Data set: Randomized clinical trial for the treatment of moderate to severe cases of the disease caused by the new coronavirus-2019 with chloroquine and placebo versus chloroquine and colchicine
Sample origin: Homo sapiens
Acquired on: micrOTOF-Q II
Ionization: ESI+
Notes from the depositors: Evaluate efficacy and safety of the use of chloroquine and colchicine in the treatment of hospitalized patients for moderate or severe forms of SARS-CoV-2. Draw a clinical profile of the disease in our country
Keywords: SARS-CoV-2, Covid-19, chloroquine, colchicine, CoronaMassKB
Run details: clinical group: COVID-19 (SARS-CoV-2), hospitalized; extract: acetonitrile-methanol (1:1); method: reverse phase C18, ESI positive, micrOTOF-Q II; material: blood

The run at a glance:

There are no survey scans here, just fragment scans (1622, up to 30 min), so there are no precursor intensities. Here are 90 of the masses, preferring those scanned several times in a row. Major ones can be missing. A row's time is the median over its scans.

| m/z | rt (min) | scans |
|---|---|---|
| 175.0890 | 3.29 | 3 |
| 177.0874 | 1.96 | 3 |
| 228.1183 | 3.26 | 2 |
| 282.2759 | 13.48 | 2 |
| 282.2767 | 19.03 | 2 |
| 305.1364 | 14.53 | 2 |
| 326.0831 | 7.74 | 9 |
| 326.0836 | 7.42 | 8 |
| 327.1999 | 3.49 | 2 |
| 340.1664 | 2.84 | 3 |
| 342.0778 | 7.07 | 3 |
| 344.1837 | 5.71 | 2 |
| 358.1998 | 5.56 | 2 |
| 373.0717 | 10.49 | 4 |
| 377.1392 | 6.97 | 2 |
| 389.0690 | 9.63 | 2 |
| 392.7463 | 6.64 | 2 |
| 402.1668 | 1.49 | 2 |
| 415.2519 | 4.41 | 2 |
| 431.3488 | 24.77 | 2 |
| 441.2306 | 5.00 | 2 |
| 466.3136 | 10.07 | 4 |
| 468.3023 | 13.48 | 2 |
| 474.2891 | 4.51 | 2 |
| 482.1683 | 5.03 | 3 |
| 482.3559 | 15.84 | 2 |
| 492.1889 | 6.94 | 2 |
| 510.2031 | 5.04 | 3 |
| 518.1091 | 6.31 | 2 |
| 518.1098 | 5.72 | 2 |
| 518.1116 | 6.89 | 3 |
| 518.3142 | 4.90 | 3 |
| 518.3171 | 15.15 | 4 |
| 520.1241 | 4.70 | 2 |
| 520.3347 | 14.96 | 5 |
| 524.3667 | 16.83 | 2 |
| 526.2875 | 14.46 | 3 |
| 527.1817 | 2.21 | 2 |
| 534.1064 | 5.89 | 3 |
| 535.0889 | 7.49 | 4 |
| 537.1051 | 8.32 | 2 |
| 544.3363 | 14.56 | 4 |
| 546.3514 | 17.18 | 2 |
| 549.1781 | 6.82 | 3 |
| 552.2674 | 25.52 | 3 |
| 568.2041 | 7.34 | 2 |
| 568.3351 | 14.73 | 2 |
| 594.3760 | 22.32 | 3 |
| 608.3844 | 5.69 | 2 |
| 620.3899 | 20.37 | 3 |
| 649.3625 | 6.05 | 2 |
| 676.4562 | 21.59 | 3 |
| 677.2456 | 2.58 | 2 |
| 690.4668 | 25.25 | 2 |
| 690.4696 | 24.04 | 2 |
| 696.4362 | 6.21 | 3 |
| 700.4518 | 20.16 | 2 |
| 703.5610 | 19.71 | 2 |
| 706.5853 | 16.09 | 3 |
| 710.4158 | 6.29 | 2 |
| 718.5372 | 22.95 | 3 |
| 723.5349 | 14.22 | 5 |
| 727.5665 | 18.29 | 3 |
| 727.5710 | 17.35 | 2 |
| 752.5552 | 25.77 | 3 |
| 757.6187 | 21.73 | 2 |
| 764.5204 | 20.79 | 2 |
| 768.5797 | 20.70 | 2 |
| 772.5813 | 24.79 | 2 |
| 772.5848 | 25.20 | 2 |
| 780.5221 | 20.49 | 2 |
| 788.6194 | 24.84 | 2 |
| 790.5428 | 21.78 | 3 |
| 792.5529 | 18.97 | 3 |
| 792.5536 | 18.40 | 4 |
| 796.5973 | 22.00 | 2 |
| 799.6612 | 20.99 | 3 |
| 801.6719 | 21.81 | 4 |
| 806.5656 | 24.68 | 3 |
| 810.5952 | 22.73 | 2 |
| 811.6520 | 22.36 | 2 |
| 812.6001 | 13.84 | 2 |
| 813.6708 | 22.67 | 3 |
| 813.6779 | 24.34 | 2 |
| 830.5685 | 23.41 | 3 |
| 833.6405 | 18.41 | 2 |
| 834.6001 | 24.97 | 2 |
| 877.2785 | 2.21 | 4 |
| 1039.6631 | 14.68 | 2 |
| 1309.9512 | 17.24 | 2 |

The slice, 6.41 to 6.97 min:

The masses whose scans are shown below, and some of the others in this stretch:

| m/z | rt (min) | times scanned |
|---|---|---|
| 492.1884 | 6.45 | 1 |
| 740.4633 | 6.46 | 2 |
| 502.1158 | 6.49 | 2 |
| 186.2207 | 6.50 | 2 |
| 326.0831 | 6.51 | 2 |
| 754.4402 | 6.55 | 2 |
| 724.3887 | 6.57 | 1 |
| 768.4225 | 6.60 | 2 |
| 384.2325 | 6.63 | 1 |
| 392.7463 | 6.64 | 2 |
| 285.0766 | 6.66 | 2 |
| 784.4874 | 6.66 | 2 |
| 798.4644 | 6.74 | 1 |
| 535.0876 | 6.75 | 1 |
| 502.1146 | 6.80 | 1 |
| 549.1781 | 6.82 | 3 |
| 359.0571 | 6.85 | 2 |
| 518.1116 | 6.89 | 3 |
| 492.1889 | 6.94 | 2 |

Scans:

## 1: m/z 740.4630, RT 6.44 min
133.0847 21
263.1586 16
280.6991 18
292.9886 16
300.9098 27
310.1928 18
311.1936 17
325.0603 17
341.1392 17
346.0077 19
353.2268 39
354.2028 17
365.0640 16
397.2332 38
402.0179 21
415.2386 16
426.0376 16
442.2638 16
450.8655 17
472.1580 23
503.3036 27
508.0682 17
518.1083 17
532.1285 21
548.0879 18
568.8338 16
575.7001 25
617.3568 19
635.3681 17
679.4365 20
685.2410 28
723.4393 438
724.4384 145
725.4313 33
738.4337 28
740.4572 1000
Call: Precursor loses NH3 to 723.4393. Ranked ion formulas (unconfirmed): C38H66N3O11+, score 0.40.

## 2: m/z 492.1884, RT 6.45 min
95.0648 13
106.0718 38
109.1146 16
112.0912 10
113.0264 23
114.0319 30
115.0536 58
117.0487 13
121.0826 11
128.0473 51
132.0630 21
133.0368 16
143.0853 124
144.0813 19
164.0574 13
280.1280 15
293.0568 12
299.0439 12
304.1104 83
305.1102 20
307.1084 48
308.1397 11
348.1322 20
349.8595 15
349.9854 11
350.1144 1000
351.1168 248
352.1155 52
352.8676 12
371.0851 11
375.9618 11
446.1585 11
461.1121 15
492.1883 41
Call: Tentatively CCN1CCN(C(=O)NC(C(=O)NCC2NC(C(=O)O)C(C)(C)S2)c2ccccc2)C(=O)C1=O or a related isomer (C22H29N5O6S, [M+H]+). Estimated probability 0.52.
Candidates for C22H29N5O6S [M+H]+, with the chance of each:
- CCN1CCN(C(=O)NC(C(=O)NCC2NC(C(=O)O)C(C)(C)S2)c2ccccc2)C(=O)C1=O, p=0.43
- none of these, p=0.57
Fragment ions:
- m/z 115.0536 C9H7+
- m/z 143.0853 C11H11+
- m/z 304.1104 C15H18N3O2S+
- m/z 352.1155 C20H18NO5+
- m/z 492.1883 C22H30N5O6S+ precursor

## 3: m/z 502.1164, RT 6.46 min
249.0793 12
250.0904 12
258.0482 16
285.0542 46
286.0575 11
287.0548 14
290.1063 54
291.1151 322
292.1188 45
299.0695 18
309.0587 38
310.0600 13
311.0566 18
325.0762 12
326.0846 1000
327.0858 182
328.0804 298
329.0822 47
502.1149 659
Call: [M+H]+ of C24H21ClFN3O6; best candidate, uncertain: Cc1n2c(c[n+]1C1OC(C(=O)[O-])C(O)C(O)C1O)CN=C(c1ccccc1F)c1cc(Cl)ccc1-2. Estimated probability 0.68.
Candidates for C24H21ClFN3O6 [M+H]+, with the chance of each:
- Cc1n2c(c[n+]1C1OC(C(=O)[O-])C(O)C(O)C1O)CN=C(c1ccccc1F)c1cc(Cl)ccc1-2, p=0.68
- none of these, p=0.32
Fragment ions:
- m/z 326.0846 C18H14ClFN3+
- m/z 502.1149 C24H22ClFN3O6+ precursor

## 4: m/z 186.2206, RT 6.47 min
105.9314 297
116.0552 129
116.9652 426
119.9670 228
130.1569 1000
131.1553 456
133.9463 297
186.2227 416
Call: Ion formula C12H28N+; adduct and structure open. This scan alone may not settle the call. Some main peaks are unassigned, so the spectrum may be mixed.

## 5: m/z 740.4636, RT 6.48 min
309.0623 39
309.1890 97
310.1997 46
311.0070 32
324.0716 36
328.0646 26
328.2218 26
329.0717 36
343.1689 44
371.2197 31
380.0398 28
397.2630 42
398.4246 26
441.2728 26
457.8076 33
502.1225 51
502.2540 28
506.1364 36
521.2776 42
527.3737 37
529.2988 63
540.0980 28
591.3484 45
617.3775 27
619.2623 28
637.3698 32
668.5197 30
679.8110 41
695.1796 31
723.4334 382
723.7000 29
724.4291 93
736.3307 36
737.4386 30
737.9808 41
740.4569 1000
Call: Precursor loses NH3 to 723.4334. Ranked ion formulas (unconfirmed): C38H66N3O11+, score 0.20; C43H67NO7P+, score 0.10.

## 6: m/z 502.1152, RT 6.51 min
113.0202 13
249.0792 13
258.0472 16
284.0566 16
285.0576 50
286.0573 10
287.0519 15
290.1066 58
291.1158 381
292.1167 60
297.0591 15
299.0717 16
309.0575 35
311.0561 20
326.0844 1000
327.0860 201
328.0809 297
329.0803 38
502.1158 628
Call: [M+H]+ of C24H21ClFN3O6; best candidate, uncertain: Cc1n2c(c[n+]1C1OC(C(=O)[O-])C(O)C(O)C1O)CN=C(c1ccccc1F)c1cc(Cl)ccc1-2. Estimated probability 0.68. Class: Benzodiazepines.
Candidates for C24H21ClFN3O6 [M+H]+, with the chance of each:
- Cc1n2c(c[n+]1C1OC(C(=O)[O-])C(O)C(O)C1O)CN=C(c1ccccc1F)c1cc(Cl)ccc1-2, p=0.68
- none of these, p=0.32
Fragment ions:
- m/z 326.0844 C18H14ClFN3+
- m/z 502.1158 C24H22ClFN3O6+ precursor

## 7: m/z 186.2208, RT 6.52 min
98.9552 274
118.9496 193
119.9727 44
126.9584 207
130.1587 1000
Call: Ion formula C12H28N+; adduct and structure open. Estimated probability 1.00.
Fragment ions:
- m/z 130.1587 C8H20N+ (C4H8 lost)

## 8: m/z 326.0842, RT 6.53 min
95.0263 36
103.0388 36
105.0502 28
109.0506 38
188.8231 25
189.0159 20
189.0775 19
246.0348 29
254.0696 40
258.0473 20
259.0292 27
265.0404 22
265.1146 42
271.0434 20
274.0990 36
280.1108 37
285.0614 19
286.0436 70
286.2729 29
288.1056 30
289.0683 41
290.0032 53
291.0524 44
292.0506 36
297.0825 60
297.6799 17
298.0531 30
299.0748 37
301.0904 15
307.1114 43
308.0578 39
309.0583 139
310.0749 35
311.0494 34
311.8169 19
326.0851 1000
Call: Precursor loses NH3 to 309.0583, HCN to 299.0748, C2H4 to 298.0531. Low-mass fragments fit 103.0388 C4H7O3+.

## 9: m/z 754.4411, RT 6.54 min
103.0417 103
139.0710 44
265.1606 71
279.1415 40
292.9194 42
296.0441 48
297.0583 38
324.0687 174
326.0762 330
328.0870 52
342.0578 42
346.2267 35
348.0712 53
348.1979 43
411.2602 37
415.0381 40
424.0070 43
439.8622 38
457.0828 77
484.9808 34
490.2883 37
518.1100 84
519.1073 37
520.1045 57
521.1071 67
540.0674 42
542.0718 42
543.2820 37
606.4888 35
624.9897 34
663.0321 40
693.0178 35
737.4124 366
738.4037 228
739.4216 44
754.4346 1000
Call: Precursor loses NH3 to 737.4124. Ranked ion formulas (unconfirmed): C45H60N3O7+, score 0.22.

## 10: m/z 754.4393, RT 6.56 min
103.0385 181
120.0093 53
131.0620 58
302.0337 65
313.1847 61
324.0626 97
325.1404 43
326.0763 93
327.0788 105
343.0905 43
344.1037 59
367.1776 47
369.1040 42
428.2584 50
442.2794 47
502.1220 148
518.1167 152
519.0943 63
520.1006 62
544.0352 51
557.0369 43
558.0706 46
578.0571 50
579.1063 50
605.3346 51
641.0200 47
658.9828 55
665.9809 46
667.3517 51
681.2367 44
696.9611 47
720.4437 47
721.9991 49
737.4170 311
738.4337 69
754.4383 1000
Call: Precursor loses NH3 to 737.4170. Low-mass fragments fit 103.0385 C4H7O3+.

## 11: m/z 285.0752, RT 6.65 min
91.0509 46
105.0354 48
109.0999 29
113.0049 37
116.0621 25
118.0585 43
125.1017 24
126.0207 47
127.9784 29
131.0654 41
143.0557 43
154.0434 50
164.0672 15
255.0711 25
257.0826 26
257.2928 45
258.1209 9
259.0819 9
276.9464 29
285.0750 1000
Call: Not annotated.

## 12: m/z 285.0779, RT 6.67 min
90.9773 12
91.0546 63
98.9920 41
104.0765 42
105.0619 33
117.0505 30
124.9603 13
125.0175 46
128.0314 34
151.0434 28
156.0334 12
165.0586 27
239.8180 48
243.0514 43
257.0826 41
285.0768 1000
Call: Precursor loses CO to 257.0826. Low-mass fragments fit 91.0546 C7H7+.

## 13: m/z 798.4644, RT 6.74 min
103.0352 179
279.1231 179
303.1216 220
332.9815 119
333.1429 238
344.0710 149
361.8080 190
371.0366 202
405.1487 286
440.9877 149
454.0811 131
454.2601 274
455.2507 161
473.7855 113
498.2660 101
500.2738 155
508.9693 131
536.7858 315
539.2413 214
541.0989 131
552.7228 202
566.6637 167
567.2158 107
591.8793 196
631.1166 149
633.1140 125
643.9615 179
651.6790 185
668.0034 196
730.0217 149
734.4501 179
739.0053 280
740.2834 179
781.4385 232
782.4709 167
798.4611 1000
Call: Precursor loses NH3 to 781.4385, CH2O2 + H2O to 734.4501.

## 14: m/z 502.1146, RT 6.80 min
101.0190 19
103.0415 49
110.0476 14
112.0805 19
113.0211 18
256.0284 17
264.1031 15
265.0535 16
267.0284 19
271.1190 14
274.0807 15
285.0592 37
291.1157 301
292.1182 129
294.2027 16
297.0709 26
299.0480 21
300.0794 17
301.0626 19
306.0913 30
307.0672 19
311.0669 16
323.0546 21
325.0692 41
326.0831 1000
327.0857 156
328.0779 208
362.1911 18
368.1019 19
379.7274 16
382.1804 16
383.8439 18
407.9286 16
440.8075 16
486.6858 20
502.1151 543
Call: [M+H]+ of C24H21ClFN3O6; best candidate, uncertain: Cc1n2c(c[n+]1C1OC(C(=O)[O-])C(O)C(O)C1O)CN=C(c1ccccc1F)c1cc(Cl)ccc1-2. Estimated probability 0.65.
Candidates for C24H21ClFN3O6 [M+H]+, with the chance of each:
- Cc1n2c(c[n+]1C1OC(C(=O)[O-])C(O)C(O)C1O)CN=C(c1ccccc1F)c1cc(Cl)ccc1-2, p=0.65
- none of these, p=0.35
Fragment ions:
- m/z 325.0692 C18H13O6+
- m/z 326.0831 C18H14ClFN3+
- m/z 502.1151 C24H22ClFN3O6+ precursor

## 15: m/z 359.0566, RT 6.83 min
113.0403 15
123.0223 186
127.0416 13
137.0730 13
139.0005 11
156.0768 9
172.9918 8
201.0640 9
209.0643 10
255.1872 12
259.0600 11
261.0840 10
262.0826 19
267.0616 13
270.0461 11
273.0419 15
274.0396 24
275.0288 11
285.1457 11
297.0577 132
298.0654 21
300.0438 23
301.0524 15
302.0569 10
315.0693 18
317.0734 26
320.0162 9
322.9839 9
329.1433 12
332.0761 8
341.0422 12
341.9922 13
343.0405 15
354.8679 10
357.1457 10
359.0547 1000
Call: Ion formula probably C18H13ClFN2O3+. Estimated probability 0.61.
Candidates for C18H12ClFN2O3 [M+H]+, with the chance of each:
- Cc1ncc(C(=O)O)n1-c1ccc(Cl)cc1C(=O)c1ccccc1F, p=0.45
- none of these, p=0.55
Fragment ions:
- m/z 113.0403 C6H6FO+
- m/z 172.9918 C6H3ClFN2O+
- m/z 201.0640 C11H9N2O2+
- m/z 259.0600 C14H12ClN2O+ (C4HFO2 lost)
- m/z 261.0840 C17H10FN2+ (CH3ClO3 lost)
- m/z 270.0461 C16H10ClFN+ (C2H3NO3 lost)
- m/z 275.0288 C15H9ClFO2+ (C3H4N2O lost)
- m/z 297.0577 C17H11ClFN2+ (CH2O3 lost)
- m/z 300.0438 C16H11ClNO3+ (C2H2FN lost)
- m/z 301.0524 C16H11ClFN2O+ (C2H2O2 lost)
- m/z 302.0569 C16H13ClNO3+ (C2FN lost)
- m/z 315.0693 C17H13ClFN2O+ (CO2 lost)
- m/z 359.0547 C18H13ClFN2O3+ precursor

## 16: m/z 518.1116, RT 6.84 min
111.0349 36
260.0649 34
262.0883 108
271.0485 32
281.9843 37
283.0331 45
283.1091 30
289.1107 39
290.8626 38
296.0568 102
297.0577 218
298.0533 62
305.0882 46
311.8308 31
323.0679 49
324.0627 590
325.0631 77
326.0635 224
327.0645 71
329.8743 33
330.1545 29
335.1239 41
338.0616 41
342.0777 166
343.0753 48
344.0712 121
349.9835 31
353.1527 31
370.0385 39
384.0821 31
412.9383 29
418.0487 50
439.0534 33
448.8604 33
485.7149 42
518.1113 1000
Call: C24H22ClFN3O7+; most likely C24H21ClFN3O7 as [M+H]+. No structure assigned. Estimated probability 0.82.
Candidates for C24H21ClFN3O7 [M+H]+, with the chance of each:
- 1-hydroxymidazolam beta-glucuronide, O=C(O)C1OC(OCc2ncc3n2-c2ccc(Cl)cc2C(c2ccccc2F)=NC3)C(O)C(O)C1O, p=0.38
- O=C(O)C1OC(OCc2cnc3n2-c2ccc(Cl)cc2C(c2ccccc2F)=NC3)C(O)C(O)C1O, p=0.17
- 4-hydroxymidazolam beta-glucuronide, Cc1ncc2n1-c1ccc(Cl)cc1C(c1ccccc1F)=NC2OC1OC(C(=O)O)C(O)C(O)C1O, p=0.16
- none of these, p=0.29
Fragment ions:
- m/z 111.0349 C5H4FN2+
- m/z 262.0883 C14H13FNO3+
- m/z 298.0533 C16H10ClFN3+
- m/z 353.1527 C22H22FO3+
- m/z 439.0534 C23H16ClO7+ (CH6FN3 lost)
- m/z 518.1113 C24H22ClFN3O7+ precursor

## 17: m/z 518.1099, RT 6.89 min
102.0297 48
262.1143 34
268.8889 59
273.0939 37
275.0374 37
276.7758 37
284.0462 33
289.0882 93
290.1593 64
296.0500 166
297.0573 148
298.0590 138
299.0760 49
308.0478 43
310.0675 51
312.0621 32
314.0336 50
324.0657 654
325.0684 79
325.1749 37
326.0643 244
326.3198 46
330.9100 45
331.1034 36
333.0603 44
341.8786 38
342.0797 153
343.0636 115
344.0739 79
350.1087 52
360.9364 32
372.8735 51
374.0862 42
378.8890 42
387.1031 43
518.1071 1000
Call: C24H22ClFN3O7+; most likely C24H21ClFN3O7 as [M+H]+. No structure assigned. Estimated probability 0.75. Class: Benzodiazepines.
Candidates for C24H21ClFN3O7 [M+H]+, with the chance of each:
- 1-hydroxymidazolam beta-glucuronide, O=C(O)C1OC(OCc2ncc3n2-c2ccc(Cl)cc2C(c2ccccc2F)=NC3)C(O)C(O)C1O, p=0.38
- 4-hydroxymidazolam beta-glucuronide, Cc1ncc2n1-c1ccc(Cl)cc1C(c1ccccc1F)=NC2OC1OC(C(=O)O)C(O)C(O)C1O, p=0.14
- O=C(O)C1OC(OCc2cnc3n2-c2ccc(Cl)cc2C(c2ccccc2F)=NC3)C(O)C(O)C1O, p=0.10
- none of these, p=0.38
Fragment ions:
- m/z 342.0797 C18H14ClFN3O+
- m/z 518.1071 C24H22ClFN3O7+ precursor

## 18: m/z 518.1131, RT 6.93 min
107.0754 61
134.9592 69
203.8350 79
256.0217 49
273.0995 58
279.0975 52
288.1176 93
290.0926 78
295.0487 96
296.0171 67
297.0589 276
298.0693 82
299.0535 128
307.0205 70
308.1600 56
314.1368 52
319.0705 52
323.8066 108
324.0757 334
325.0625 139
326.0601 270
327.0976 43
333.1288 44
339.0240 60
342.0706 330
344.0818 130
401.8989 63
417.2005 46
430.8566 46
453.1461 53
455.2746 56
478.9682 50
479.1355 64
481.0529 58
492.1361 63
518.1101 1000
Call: C24H22ClFN3O7+; most likely C24H21ClFN3O7 as [M+H]+. No structure assigned. This scan alone may not settle the call. Estimated probability 0.70.
Candidates for C24H21ClFN3O7 [M+H]+, with the chance of each:
- 1-hydroxymidazolam beta-glucuronide, O=C(O)C1OC(OCc2ncc3n2-c2ccc(Cl)cc2C(c2ccccc2F)=NC3)C(O)C(O)C1O, p=0.24
- 4-hydroxymidazolam beta-glucuronide, Cc1ncc2n1-c1ccc(Cl)cc1C(c1ccccc1F)=NC2OC1OC(C(=O)O)C(O)C(O)C1O, p=0.09
- O=C(O)C1OC(OCc2cnc3n2-c2ccc(Cl)cc2C(c2ccccc2F)=NC3)C(O)C(O)C1O, p=0.07
- none of these, p=0.60
Fragment ions:
- m/z 134.9592 C2ClN2O3+
- m/z 297.0589 C17H11ClFN2+
- m/z 453.1461 C24H22FN2O6+ (ClNO lost)
- m/z 518.1101 C24H22ClFN3O7+ precursor

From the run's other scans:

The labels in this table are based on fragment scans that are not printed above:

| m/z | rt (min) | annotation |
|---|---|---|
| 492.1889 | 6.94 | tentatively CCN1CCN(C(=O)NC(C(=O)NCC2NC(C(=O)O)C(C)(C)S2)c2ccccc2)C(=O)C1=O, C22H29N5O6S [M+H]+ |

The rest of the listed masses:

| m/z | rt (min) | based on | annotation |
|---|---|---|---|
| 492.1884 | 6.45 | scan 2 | tentatively CCN1CCN(C(=O)NC(C(=O)NCC2NC(C(=O)O)C(C)(C)S2)c2ccccc2)C(=O)C1=O or an isomer, C22H29N5O6S [M+H]+ |
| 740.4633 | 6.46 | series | likely an ethoxylated polymer, in a series with steps of C2H4O |
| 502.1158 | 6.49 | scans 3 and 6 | tentatively Cc1n2c(c[n+]1C1OC(C(=O)[O-])C(O)C(O)C1O)CN=C(c1ccccc1F)c1cc(Cl)ccc1-2, C24H21ClFN3O6 [M+H]+ |
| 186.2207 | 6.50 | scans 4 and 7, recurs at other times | probably C12H28N+ (the spectrum may be mixed) (perhaps background, or a peak's tail) |
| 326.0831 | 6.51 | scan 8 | unknown |
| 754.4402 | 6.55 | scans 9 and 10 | unknown |
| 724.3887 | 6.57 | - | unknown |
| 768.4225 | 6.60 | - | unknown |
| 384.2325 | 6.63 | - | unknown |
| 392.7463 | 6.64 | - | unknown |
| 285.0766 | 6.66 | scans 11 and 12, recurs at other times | unknown (perhaps background, or a peak's tail) |
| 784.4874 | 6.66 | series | likely an ethoxylated polymer, in a series with steps of C2H4O |
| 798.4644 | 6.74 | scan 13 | unknown |
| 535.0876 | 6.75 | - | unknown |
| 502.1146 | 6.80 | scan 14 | tentatively Cc1n2c(c[n+]1C1OC(C(=O)[O-])C(O)C(O)C1O)CN=C(c1ccccc1F)c1cc(Cl)ccc1-2, C24H21ClFN3O6 [M+H]+ |
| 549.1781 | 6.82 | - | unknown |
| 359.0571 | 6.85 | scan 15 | tentatively C18H13ClFN2O3+ |
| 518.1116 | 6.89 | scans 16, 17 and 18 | probably C24H21ClFN3O7 [M+H]+ |